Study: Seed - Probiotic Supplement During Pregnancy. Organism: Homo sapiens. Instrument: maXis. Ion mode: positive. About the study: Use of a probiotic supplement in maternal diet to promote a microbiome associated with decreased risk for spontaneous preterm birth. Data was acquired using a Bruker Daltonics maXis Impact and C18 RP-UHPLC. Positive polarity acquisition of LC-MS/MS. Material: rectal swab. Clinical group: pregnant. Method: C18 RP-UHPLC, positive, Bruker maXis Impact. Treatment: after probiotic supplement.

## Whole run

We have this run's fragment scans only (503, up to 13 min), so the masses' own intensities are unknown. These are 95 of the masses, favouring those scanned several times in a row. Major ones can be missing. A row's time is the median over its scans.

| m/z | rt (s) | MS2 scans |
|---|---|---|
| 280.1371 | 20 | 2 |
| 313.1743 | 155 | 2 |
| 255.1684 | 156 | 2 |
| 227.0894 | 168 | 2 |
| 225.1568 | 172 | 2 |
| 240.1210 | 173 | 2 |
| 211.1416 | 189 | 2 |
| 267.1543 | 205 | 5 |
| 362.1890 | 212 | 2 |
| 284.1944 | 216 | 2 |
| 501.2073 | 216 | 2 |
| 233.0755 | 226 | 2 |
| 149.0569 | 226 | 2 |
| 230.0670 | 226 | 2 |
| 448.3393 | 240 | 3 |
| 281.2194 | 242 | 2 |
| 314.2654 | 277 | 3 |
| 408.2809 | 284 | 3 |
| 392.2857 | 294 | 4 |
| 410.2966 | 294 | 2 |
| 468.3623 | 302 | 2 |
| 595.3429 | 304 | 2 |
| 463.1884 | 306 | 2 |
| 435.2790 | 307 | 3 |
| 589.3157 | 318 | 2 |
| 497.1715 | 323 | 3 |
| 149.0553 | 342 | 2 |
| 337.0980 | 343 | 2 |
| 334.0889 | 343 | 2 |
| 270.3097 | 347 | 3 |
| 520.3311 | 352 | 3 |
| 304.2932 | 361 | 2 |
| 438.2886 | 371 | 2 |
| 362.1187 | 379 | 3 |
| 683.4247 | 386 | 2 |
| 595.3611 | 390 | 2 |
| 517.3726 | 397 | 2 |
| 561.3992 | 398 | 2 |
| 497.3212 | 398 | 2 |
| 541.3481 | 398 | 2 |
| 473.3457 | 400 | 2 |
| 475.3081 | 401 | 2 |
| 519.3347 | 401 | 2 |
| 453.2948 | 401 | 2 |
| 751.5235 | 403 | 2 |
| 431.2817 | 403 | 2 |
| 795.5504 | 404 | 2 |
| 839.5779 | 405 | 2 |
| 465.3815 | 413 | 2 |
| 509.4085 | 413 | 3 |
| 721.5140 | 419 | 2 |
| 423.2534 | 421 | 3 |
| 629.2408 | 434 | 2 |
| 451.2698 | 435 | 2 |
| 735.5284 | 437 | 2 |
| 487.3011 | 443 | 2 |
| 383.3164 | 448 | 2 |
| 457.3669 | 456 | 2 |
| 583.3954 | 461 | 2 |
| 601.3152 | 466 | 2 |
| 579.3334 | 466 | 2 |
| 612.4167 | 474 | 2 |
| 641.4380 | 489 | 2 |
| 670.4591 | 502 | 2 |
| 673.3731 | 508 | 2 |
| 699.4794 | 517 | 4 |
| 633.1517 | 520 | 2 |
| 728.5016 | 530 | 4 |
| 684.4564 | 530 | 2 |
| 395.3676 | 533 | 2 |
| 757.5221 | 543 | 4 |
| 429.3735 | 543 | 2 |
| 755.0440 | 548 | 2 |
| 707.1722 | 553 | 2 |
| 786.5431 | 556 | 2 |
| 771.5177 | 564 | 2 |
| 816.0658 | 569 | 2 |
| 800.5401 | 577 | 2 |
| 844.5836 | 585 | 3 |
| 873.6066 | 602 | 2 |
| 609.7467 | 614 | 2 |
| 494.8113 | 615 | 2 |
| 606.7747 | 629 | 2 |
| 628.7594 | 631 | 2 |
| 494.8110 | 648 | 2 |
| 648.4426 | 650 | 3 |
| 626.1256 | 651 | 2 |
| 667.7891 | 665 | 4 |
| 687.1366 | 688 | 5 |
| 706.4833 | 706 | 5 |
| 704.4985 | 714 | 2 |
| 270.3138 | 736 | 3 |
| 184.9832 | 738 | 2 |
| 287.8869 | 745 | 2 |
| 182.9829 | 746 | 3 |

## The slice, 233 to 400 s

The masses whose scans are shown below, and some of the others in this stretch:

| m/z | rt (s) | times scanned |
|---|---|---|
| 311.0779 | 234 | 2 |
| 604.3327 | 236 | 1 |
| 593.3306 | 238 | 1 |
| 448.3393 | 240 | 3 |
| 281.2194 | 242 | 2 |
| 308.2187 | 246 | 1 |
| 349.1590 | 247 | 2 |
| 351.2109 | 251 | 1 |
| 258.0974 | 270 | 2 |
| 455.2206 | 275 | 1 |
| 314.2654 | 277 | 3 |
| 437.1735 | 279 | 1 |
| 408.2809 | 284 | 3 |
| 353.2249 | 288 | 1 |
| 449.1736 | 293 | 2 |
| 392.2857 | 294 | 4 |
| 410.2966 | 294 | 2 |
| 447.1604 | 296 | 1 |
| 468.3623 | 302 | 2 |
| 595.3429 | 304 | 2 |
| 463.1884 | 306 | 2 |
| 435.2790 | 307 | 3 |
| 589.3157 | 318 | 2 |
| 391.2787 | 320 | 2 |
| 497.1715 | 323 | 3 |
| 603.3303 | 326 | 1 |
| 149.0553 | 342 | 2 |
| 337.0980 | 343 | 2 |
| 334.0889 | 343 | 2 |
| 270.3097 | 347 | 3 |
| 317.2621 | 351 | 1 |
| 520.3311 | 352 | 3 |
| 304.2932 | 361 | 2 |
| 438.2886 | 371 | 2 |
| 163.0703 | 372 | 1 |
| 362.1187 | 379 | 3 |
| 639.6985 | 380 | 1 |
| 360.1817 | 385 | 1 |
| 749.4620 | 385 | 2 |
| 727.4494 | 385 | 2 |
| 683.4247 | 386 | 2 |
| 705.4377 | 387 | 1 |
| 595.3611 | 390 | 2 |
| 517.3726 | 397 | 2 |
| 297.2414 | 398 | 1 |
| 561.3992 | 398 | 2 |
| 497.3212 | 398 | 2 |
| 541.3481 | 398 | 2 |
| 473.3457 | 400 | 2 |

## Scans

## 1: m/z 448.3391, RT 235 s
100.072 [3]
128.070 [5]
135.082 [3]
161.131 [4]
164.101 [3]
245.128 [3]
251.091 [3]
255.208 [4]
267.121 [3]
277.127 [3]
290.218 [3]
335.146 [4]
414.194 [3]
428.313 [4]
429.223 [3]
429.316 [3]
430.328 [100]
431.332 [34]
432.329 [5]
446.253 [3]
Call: Composition C27H46NO4+; not identified further. (p = 1.00). Likely class: Steroids and steroid derivatives.
Peaks: m/z 430.328 C27H44NO3+; m/z 128.070 C6H10NO2+

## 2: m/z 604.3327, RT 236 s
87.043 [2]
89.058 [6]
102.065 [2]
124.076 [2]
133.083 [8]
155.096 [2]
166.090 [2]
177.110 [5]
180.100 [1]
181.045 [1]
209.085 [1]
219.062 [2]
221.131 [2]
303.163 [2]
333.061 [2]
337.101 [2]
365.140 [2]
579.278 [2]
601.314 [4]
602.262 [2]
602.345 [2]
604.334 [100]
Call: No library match. No formula scored well. Fragments with one fitting formula: 102.065 C3H8N3O+, 87.043 C4H7O2+.

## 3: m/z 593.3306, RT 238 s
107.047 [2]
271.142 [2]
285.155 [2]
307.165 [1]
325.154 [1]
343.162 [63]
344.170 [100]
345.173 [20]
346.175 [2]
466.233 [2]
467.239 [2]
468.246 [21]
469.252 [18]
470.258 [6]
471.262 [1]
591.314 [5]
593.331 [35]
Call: C33H45N4O6+; most likely C33H44N4O6 as [M+H]+. No structure assigned. (p = 0.88). Likely class: Tetrapyrroles and derivatives.
Peaks: m/z 593.331 C33H45N4O6+ precursor; m/z 469.252 C30H33N2O3+; m/z 468.246 C26H34N3O5+
Candidates for C33H44N4O6 [M+H]+, with the chance of each: CCC1=C(C)C(=O)NC1CC1=NC(=Cc2[nH]c(CC3NC(=O)C(CC)C3C)c(C)c2CCC(=O)O)C(CCC(=O)O)=C1C (in silico) 0.12; CCC=C(C)C(Cc1[nH]c(C=C2N=C(CC3NC(=O)C(C)=C3CC)C(C)=C2CCC(=O)O)c(CCC(=O)O)c1C)NC=O 0.04; something else 0.84

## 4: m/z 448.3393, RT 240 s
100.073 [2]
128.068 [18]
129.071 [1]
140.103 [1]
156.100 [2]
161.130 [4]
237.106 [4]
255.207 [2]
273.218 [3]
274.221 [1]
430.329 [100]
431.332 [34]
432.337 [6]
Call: Tentative composition C27H46NO4+. A better scan would help confirm this. (p = 0.75).
Peaks: m/z 430.329 C27H44NO3+

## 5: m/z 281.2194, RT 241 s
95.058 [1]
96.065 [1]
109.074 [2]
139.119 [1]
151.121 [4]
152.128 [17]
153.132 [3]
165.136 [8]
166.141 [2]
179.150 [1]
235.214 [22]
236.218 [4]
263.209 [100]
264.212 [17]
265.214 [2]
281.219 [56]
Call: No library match. Tentative formulas, best first: C14H30N2NaO2+, score 0.10. Losses from the precursor: H2O to 263.209, CH2O2 to 235.214.

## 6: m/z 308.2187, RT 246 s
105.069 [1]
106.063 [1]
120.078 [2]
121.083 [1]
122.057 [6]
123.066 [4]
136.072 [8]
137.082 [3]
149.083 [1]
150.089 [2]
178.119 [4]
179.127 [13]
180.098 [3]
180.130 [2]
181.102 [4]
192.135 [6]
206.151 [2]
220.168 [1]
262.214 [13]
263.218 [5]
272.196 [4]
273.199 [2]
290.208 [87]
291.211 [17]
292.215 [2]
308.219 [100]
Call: Tentative composition C18H30NO3+. A better scan would help confirm this.

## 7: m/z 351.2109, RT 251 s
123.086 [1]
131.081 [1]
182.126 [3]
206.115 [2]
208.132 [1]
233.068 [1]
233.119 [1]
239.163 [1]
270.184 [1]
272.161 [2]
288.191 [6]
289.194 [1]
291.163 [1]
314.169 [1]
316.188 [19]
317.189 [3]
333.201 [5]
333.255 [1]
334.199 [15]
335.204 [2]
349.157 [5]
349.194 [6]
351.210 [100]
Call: Tentative composition C18H32NaO5+.

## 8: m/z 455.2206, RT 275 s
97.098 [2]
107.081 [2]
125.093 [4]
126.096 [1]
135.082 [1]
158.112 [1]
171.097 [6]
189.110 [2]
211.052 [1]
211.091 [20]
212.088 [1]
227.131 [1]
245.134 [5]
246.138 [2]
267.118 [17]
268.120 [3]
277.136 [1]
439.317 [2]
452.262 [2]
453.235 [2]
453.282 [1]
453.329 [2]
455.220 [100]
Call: Tentative composition C21H36NaO9+. Another ion of the same compound would help confirm this.

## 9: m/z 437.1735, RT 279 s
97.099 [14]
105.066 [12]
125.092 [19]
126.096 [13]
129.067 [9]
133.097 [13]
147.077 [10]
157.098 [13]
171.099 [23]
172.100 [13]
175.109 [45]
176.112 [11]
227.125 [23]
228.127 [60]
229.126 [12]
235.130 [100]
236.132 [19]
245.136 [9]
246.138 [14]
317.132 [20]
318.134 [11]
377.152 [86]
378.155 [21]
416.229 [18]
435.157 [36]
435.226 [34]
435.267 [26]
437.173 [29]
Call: Tentative composition C20H30NaO9+. A better scan would help confirm this. Some main peaks are unassigned, so the spectrum may be mixed.

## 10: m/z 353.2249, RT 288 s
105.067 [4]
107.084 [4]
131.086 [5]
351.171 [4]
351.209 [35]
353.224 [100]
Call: Tentative composition C18H32NaO5+. The selected precursor is its M+2 isotope peak.

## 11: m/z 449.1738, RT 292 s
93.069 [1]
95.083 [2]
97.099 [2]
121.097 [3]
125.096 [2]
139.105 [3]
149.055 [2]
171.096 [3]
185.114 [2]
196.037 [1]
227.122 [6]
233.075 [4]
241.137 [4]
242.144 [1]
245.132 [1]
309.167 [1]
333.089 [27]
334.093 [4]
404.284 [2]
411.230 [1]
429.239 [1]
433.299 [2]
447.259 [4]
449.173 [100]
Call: Tentative composition C21H30NaO9+. A better scan would help confirm this.

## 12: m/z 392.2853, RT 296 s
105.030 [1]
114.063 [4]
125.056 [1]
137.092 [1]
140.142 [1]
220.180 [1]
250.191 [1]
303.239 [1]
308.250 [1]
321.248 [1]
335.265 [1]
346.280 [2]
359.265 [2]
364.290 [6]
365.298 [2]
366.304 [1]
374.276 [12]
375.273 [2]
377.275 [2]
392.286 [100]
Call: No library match. No formula scored well. Losses from the precursor: H2O to 374.276, CO to 364.290, CH2O2 to 346.280.

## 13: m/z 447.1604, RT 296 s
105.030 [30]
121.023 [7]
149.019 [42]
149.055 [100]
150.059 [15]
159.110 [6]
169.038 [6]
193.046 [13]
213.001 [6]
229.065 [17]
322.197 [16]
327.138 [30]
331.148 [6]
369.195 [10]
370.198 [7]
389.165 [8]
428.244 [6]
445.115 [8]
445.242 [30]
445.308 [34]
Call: Tentative composition C23H27O9+. A better scan would help confirm this. Some main peaks are unassigned, so the spectrum may be mixed.

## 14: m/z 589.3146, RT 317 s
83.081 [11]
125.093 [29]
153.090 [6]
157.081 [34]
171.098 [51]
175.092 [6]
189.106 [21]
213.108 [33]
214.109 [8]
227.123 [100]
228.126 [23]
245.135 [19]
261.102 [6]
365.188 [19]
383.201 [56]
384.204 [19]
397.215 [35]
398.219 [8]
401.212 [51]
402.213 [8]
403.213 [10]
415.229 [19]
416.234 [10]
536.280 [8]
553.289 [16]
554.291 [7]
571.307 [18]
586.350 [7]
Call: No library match. No formula scored well. Losses from the precursor: H2O to 571.307, 2 H2O to 553.289.

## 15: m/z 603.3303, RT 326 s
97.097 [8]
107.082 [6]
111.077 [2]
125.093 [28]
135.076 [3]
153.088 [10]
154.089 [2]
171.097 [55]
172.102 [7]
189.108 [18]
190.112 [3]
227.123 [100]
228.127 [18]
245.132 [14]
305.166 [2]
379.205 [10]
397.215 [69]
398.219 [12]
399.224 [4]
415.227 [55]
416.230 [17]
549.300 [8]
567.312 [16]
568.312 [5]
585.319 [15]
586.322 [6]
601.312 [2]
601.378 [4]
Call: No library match. No formula scored well. Losses from the precursor: H2O to 585.319, 2 H2O to 567.312.

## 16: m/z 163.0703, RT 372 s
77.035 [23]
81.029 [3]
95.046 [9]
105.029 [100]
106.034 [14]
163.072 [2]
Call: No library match. Tentative formulas, best first: C5H11N2O4+, score 0.18.

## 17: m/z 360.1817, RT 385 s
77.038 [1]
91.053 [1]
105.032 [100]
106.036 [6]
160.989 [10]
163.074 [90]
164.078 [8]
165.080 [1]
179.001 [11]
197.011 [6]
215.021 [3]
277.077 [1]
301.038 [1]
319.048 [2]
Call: Tentatively Di(propylene glycol) dibenzoate, CC(COCC(C)OC(=O)c1ccccc1)OC(=O)c1ccccc1 (C20H22O5, [M+NH4]+). (p = 0.62). Likely class: Benzene and substituted derivatives.
Peaks: m/z 163.074 C10H11O2+; m/z 105.032 C7H5O+
Candidates for C20H22O5 [M+NH4]+, with the chance of each: Di(propylene glycol) dibenzoate, CC(COCC(C)OC(=O)c1ccccc1)OC(=O)c1ccccc1 0.62; 2-(2-benzoyloxypropoxy)propyl benzoate, CC(COC(=O)c1ccccc1)OCC(C)OC(=O)c1ccccc1 0.14; 2-(1-benzoyloxypropan-2-yloxy)propyl benzoate, CC(COC(=O)c1ccccc1)OC(C)COC(=O)c1ccccc1 0.06; 3-(3-benzoyloxypropoxy)propyl benzoate, O=C(OCCCOCCCOC(=O)c1ccccc1)c1ccccc1 0.04; something else 0.14

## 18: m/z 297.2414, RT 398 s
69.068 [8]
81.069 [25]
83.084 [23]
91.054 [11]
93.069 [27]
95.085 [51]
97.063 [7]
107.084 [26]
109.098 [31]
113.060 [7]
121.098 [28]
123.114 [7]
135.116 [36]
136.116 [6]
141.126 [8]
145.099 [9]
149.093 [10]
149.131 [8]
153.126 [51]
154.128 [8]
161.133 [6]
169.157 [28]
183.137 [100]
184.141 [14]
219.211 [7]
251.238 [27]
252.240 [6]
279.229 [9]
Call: Composition C18H33O3+; not identified further. (p = 1.00).
Peaks: m/z 251.238 C17H31O+; m/z 219.211 C16H27+; m/z 183.137 C11H19O2+; m/z 169.157 C11H21O+; m/z 161.133 C12H17+; m/z 153.126 C10H17O+; m/z 135.116 C10H15+; m/z 113.060 C6H9O2+; m/z 107.084 C8H11+; m/z 95.085 C7H11+; m/z 93.069 C7H9+; m/z 91.054 C7H7+; m/z 83.084 C6H11+; m/z 81.069 C6H9+; m/z 69.068 C5H9+

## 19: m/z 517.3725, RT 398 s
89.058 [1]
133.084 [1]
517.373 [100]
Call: C26H54NaO8+; most likely C26H54O8 as [M+Na]+. No structure assigned. (p = 0.90). Likely class: Organooxygen compounds. Another ion of the same compound would help confirm this.
Peaks: m/z 517.373 C26H54NaO8+ precursor; m/z 133.084 C6H13O3+; m/z 89.058 C4H9O2+

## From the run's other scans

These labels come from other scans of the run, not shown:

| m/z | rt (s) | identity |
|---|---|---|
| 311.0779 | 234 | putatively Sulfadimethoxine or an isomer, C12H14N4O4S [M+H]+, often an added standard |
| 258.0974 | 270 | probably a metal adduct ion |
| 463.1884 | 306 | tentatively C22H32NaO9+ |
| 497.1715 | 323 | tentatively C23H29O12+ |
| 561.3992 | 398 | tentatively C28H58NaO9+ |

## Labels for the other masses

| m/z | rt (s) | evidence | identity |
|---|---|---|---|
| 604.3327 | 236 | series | likely an ethoxylated polymer, one of a series 44.026 Da apart in neutral mass |
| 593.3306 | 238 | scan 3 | probably C33H44N4O6 [M+H]+ |
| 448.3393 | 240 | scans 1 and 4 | C27H46NO4+ |
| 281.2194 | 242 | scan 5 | not assigned |
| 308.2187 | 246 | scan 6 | tentatively C18H30NO3+ |
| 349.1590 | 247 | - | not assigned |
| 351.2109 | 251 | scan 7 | tentatively C18H32NaO5+ |
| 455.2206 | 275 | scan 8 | tentatively C21H36NaO9+ |
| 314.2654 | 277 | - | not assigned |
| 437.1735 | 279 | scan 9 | tentatively C20H30NaO9+ (the spectrum may be mixed) |
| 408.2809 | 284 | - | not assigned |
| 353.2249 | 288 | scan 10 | perhaps an isotope peak of C18H32NaO5+ |
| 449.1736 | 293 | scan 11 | tentatively C21H30NaO9+ |
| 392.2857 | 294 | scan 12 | not assigned |
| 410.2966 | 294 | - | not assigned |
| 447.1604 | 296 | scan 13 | tentatively C23H27O9+ (the spectrum may be mixed) |
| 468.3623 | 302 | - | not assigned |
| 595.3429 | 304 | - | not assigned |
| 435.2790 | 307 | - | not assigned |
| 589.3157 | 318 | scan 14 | not assigned |
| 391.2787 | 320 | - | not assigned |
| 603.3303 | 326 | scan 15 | not assigned |
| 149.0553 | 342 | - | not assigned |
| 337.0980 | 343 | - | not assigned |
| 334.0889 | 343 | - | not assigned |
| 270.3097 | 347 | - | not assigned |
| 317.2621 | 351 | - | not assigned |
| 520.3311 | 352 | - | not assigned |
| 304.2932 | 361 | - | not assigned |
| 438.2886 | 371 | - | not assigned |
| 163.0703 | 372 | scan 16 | not assigned |
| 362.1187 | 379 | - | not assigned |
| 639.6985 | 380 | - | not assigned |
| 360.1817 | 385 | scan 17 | tentatively Di(propylene glycol) dibenzoate, C20H22O5 [M+NH4]+, usually a lab contaminant |
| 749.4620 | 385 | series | likely an ethoxylated polymer, one of a series 44.026 Da apart in neutral mass |
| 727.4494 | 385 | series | likely an ethoxylated polymer, one of a series 44.026 Da apart in neutral mass |
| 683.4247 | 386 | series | likely an ethoxylated polymer, one of a series 44.026 Da apart in neutral mass |
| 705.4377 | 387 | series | likely an ethoxylated polymer, one of a series 44.026 Da apart in neutral mass |
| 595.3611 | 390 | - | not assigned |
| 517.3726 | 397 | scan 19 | probably C26H54O8 [M+Na]+ |
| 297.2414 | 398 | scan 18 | C18H33O3+ |
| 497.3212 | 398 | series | likely an ethoxylated polymer, one of a series 44.026 Da apart in neutral mass |
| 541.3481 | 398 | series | likely an ethoxylated polymer, one of a series 44.026 Da apart in neutral mass |
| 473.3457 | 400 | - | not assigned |